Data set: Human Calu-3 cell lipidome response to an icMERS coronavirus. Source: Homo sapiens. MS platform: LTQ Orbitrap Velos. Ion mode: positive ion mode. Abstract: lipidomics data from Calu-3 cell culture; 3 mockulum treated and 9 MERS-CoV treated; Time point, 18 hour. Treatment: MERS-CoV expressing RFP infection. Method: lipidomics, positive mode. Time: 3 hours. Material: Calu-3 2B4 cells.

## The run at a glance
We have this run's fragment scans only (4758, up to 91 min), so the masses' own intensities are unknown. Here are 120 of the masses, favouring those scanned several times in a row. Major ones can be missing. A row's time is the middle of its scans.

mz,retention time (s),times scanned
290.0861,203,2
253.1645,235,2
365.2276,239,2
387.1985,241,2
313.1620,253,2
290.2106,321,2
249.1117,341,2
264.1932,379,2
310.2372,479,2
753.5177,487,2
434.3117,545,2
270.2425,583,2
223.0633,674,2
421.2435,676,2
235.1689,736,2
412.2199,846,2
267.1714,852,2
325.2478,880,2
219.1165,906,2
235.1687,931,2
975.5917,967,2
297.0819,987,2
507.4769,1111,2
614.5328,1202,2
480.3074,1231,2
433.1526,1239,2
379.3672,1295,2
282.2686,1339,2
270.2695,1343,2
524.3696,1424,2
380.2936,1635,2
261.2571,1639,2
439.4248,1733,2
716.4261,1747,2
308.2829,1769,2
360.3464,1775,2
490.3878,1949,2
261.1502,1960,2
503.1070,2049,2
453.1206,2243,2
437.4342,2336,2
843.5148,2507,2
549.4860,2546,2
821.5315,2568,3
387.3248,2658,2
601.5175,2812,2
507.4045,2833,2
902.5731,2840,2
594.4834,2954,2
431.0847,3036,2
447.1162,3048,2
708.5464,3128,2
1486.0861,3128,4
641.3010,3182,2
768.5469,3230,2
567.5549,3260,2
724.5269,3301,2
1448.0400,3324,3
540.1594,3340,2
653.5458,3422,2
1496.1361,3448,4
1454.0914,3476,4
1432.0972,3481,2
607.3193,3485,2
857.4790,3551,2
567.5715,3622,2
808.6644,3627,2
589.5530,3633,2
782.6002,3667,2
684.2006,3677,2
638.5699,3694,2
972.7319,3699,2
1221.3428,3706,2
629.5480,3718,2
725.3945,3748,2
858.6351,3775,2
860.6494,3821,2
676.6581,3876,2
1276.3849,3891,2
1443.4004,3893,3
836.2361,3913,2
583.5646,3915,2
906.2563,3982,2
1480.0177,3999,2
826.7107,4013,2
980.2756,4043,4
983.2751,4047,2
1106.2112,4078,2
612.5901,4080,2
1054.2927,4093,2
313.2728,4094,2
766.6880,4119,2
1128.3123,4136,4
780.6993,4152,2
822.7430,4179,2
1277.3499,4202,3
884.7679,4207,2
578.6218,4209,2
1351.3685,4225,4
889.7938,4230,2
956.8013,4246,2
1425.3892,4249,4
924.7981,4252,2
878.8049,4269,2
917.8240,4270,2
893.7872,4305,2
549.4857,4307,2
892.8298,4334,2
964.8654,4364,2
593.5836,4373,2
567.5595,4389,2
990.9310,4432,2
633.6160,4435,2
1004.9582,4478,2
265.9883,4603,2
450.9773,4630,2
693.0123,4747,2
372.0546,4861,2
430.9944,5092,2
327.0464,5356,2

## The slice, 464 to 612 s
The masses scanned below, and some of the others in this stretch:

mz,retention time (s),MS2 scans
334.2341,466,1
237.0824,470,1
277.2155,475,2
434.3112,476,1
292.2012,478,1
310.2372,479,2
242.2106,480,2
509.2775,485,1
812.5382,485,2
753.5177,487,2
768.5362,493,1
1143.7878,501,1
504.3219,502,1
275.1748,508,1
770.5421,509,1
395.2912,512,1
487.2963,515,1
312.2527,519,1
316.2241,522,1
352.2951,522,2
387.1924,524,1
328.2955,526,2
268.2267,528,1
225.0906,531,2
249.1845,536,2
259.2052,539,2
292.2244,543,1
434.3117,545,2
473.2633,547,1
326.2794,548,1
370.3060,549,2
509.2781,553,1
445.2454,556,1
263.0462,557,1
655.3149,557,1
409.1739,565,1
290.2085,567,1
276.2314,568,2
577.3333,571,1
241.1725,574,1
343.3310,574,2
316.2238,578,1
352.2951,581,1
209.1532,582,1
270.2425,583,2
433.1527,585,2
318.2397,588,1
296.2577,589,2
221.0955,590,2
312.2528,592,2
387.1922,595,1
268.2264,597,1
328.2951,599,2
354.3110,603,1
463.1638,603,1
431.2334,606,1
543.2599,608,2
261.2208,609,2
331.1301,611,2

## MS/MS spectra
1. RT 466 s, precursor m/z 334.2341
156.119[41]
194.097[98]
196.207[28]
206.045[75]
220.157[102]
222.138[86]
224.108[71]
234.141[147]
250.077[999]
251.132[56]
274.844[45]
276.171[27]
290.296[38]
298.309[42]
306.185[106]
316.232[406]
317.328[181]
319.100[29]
Composition C18H33NNaO3+; not identified further. Another ion of the same compound would help confirm this.

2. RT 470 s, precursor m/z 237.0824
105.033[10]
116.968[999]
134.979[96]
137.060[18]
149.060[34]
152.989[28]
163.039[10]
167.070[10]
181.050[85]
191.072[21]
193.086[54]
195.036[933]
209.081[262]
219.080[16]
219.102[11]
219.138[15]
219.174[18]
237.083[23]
Reads as inorganic or metal-containing ion. Estimated probability 0.72.

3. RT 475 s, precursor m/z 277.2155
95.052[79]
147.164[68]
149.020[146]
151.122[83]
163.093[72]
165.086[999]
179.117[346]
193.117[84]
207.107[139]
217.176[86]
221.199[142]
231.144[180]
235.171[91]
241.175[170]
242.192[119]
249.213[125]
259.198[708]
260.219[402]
Composition C18H29O2+; not identified further. This scan alone may not settle the call. Some main peaks are unassigned, so the spectrum may be mixed.

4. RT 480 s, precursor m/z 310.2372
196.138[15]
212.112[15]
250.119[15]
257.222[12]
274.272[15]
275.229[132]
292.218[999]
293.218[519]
Composition C18H32NO3+; not identified further. This scan alone may not settle the call. Some main peaks are unassigned, so the spectrum may be mixed.

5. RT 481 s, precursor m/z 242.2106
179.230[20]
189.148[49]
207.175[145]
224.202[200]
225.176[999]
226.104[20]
Best ion formula, uncertain: C14H28NO2+. Some main peaks are unassigned, so the spectrum may be mixed.

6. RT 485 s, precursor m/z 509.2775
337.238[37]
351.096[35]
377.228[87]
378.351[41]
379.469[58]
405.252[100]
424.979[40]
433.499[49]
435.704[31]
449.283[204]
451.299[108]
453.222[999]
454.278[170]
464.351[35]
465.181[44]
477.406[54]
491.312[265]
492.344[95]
Best ion formula, uncertain: C29H43NaO4P+. Another ion of the same compound would help confirm this.

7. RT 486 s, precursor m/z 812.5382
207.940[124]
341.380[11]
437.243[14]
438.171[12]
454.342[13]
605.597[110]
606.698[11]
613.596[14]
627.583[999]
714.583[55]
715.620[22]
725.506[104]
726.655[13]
Best ion formula, uncertain: C44H79NO10P+. This scan alone may not settle the call.

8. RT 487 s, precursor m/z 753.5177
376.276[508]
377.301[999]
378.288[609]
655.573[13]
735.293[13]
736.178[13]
Formula candidates: C48H69N2O5+ 0.10.

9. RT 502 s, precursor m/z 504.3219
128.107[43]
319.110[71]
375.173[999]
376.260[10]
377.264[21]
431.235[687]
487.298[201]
Best ion formula, uncertain: C29H47NO4P+. Estimated probability 0.59.
Peaks: 487.298 = C29H44O4P+ | 431.235 = C25H36O4P+ | 375.173 = C21H28O4P+ | 319.110 = C17H20O4P+
Ranked candidates for C29H43O4P [M+NH4]+: CC(C)(C)c1cc2c(c(C(C)(C)C)c1)OP(=O)(O)Oc1c(cc(C(C)(C)C)cc1C(C)(C)C)C2 (47%) | none of these (53%)

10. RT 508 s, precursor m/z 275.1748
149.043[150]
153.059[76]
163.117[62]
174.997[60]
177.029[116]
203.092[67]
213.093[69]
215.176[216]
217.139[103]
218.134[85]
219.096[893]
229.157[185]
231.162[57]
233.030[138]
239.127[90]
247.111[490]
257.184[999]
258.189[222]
Best ion formula, uncertain: C16H23N2O2+. This scan alone may not settle the call. Some main peaks are unassigned, so the spectrum may be mixed.

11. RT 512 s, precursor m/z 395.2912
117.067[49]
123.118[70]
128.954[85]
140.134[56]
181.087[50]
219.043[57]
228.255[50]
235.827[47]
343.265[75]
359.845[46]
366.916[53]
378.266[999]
Best ion formula, uncertain: C23H35N6+. This scan alone may not settle the call. Estimated probability 0.73.
Peaks: 378.266 = C23H32N5+ | 123.118 = C9H15+

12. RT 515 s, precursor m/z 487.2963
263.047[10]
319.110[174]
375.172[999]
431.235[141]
[M+H]+ of C29H43O4P; best candidate, uncertain: CC(C)(C)c1cc2c(c(C(C)(C)C)c1)OP(=O)(O)Oc1c(cc(C(C)(C)C)cc1C(C)(C)C)C2. Estimated probability 0.54.
Peaks: 431.235 = C25H36O4P+ | 375.172 = C21H28O4P+ | 319.110 = C17H20O4P+
Ranked candidates for C29H43O4P [M+H]+: CC(C)(C)c1cc2c(c(C(C)(C)C)c1)OP(=O)(O)Oc1c(cc(C(C)(C)C)cc1C(C)(C)C)C2 (54%) | CC(C)(C)c1ccc2c(C(C)(C)C)c1Cc1c(C(C)(C)C)ccc(c1C(C)(C)C)OP(=O)(O)O2 (4%) | COP1(=O)Oc2c(cc(C(C)(C)C)cc2C(C)(C)C)-c2cc(C(C)(C)C)cc(C(C)(C)C)c2O1 (4%) | CC(C)(C)c1cc2c(c(C(C)(C)C)c1)Cc1c(cc(C(C)(C)C)cc1C(C)(C)C)OP(=O)(O)O2 (4%) | none of these (34%)

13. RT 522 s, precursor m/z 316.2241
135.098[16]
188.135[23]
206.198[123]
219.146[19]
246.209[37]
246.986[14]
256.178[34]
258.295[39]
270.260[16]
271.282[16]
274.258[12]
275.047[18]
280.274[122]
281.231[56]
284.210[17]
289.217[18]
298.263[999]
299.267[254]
Composition C18H31NNaO2+; not identified further. Another ion of the same compound would help confirm this. Some main peaks are unassigned, so the spectrum may be mixed.

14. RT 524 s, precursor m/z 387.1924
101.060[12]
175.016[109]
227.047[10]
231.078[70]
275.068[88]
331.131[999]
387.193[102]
Formula candidates: C19H32O6P+ 0.52. If C19H32O6P+: assigned ions: 331.131 C15H24O6P+, 275.068 C11H16O6P+, 231.078 C10H16O4P+, 175.016 C6H8O4P+. Neutral losses: C4H8 to 331.131.

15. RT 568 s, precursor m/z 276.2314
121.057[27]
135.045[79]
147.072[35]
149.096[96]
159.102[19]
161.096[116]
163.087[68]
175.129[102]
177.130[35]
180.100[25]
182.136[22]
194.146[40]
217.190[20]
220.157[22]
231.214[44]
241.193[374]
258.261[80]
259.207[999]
Composition C18H30NO+; not identified further.

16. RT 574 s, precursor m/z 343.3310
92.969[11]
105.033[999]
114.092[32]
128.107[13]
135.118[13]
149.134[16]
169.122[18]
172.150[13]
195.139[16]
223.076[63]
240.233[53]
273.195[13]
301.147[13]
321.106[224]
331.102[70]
Best ion formula, uncertain: C20H43N2O2+.

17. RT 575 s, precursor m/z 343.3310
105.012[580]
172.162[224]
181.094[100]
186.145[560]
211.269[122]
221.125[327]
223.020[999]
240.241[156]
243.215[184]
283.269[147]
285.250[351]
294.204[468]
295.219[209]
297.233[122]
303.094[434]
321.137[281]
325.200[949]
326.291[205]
Best ion formula, uncertain: C20H43N2O2+. Some main peaks are unassigned, so the spectrum may be mixed.

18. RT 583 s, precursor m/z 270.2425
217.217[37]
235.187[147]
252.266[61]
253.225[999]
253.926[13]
Best ion formula, uncertain: C16H32NO2+. This scan alone may not settle the call. Some main peaks are unassigned, so the spectrum may be mixed.

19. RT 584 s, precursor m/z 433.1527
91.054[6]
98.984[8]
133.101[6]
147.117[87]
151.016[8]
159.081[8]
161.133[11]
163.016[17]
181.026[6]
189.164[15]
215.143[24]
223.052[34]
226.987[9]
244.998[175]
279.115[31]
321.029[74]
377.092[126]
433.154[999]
Formula candidates: C19H31O7P2+ 0.41; C24H27NaO4P+ 0.12. Neutral losses: C4H8 to 377.092. By mass alone: 161.133 C12H17+, 147.117 C11H15+.

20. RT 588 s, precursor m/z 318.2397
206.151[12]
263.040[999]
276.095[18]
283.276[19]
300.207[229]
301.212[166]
Composition C18H33NNaO2+; not identified further. Another ion of the same compound would help confirm this.

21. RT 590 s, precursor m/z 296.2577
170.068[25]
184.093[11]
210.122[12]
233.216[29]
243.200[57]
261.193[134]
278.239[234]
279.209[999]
Best ion formula, uncertain: C18H34NO2+. Some main peaks are unassigned, so the spectrum may be mixed.

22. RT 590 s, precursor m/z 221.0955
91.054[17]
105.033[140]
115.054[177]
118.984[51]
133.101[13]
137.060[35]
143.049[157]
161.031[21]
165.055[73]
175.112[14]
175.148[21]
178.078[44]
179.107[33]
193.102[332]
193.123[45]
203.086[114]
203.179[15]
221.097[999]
C16H13O+; most likely C16H12O as [M+H]+. No structure assigned. Estimated probability 0.87.
Peaks: 221.097 = C16H13O+ (precursor) | 203.086 = C16H11+ | 193.102 = C15H13+ | 178.078 = C14H10+• | 143.049 = C10H7O+ | 115.054 = C9H7+ | 105.033 = C7H5O+ | 91.054 = C7H7+
Ranked candidates for C16H12O [M+H]+: 2,5-diphenylfuran, c1ccc(-c2ccc(-c3ccccc3)o2)cc1 (46%) | none of these (54%)

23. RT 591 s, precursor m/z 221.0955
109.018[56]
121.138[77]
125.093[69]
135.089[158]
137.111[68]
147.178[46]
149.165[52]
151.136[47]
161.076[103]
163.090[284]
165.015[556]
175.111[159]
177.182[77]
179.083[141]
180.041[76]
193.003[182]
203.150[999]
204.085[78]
Composition C16H13O+; not identified further. This scan alone may not settle the call. Some main peaks are unassigned, so the spectrum may be mixed.

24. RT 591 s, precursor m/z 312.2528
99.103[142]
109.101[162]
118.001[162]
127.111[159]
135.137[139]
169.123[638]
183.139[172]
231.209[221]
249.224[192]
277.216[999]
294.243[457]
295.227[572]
Best ion formula, uncertain: C18H34NO3+. This scan alone may not settle the call. Estimated probability 0.76.
Peaks: 295.227 = C18H31O3+ | 294.243 = C18H32NO2+ | 277.216 = C18H29O2+ | 183.139 = C11H19O2+ | 169.123 = C10H17O2+ | 127.111 = C8H15O+ | 109.101 = C8H13+

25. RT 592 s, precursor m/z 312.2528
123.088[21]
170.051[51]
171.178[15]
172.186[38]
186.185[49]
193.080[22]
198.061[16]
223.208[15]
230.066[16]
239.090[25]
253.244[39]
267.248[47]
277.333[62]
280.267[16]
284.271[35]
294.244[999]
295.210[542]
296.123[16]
Best ion formula, uncertain: C18H34NO3+. Estimated probability 0.78.
Peaks: 294.244 = C18H32NO2+ | 186.185 = C11H24NO+

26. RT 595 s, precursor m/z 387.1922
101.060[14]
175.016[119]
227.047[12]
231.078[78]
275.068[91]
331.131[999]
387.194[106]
Formula candidates: C19H32O6P+ 0.58; C24H28NaO3+ 0.09. If C19H32O6P+: assigned ions: 331.131 C15H24O6P+, 275.068 C11H16O6P+, 231.078 C10H16O4P+, 175.016 C6H8O4P+. Neutral losses: C4H8 to 331.131.

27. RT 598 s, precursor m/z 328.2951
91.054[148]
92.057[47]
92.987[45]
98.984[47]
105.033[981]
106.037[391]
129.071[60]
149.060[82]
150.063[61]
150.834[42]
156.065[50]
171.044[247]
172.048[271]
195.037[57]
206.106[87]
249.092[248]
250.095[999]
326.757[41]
By mass alone: 91.054 C7H7+.

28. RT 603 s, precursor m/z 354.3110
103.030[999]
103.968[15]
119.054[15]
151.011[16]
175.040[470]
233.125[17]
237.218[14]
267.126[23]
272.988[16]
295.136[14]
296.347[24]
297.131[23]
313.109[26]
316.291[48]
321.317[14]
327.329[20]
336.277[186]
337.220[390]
Reads as siloxane background ion. This scan alone may not settle the call. Estimated probability 0.93.

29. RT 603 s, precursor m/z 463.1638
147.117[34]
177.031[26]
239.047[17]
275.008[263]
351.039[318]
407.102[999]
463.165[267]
Formula candidates: C20H33O8P2+ 0.36. Neutral losses: C4H8 to 407.102.

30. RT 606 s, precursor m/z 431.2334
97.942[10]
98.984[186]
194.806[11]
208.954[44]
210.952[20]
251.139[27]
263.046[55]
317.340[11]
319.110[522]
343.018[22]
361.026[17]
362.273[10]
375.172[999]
Formula candidates: C25H36O4P+ 0.43. Neutral losses: C4H8 to 375.172.

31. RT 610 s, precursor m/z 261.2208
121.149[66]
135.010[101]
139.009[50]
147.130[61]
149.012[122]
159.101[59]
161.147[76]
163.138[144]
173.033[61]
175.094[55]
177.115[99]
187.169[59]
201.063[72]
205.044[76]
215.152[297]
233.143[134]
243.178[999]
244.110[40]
Composition C18H29O+; not identified further. This scan alone may not settle the call. Some main peaks are unassigned, so the spectrum may be mixed.

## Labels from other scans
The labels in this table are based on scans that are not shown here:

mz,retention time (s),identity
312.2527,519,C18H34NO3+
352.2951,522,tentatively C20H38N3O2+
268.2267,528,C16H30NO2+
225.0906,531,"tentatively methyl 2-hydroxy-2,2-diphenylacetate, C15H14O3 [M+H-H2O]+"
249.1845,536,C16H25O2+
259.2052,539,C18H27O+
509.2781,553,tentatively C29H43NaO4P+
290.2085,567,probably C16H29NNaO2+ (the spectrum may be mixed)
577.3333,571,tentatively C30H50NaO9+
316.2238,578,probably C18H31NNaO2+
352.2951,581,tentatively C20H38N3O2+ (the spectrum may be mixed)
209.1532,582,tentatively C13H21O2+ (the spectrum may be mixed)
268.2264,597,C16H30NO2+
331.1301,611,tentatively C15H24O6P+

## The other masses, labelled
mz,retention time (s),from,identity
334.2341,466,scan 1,probably C18H33NNaO3+
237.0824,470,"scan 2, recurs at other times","probably an inorganic or metal-containing ion (perhaps background, or a peak's tail)"
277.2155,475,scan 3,probably C18H29O2+ (the spectrum may be mixed)
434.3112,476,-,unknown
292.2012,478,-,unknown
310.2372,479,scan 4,probably C18H32NO3+ (the spectrum may be mixed)
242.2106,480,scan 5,tentatively C14H28NO2+ (the spectrum may be mixed)
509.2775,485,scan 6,tentatively C29H43NaO4P+
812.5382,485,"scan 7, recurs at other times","tentatively C44H79NO10P+ (perhaps background, or a peak's tail)"
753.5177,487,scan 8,unknown
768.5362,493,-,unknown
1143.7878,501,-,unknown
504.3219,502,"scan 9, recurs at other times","tentatively C29H47NO4P+ (perhaps background, or a peak's tail)"
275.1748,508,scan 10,tentatively C16H23N2O2+ (the spectrum may be mixed)
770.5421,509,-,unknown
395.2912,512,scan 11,tentatively C23H35N6+
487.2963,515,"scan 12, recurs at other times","tentatively CC(C)(C)c1cc2c(c(C(C)(C)C)c1)OP(=O)(O)Oc1c(cc(C(C)(C)C)cc1C(C)(C)C)C2, C29H43O4P [M+H]+, usually a lab contaminant (perhaps background, or a peak's tail)"
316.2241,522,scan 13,probably C18H31NNaO2+ (the spectrum may be mixed)
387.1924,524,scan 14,unknown
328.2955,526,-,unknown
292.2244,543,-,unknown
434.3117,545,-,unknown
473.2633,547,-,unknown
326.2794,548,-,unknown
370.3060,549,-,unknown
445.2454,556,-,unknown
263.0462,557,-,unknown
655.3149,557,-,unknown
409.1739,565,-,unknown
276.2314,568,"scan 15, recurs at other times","probably C18H30NO+ (perhaps background, or a peak's tail)"
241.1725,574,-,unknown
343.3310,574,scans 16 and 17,tentatively C20H43N2O2+
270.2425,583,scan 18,tentatively C16H32NO2+ (the spectrum may be mixed)
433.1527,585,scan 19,unknown
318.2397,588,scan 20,probably C18H33NNaO2+
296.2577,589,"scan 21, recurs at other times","tentatively C18H34NO2+ (the spectrum may be mixed) (perhaps background, or a peak's tail)"
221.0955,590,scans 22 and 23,probably C16H12O [M+H]+
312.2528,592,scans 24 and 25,tentatively C18H34NO3+
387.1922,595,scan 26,unknown
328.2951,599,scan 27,unknown
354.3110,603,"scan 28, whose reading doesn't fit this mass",unknown
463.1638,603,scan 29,unknown
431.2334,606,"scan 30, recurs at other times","unknown (perhaps background, or a peak's tail)"
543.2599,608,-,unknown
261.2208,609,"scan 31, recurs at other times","probably C18H29O+ (the spectrum may be mixed) (perhaps background, or a peak's tail)"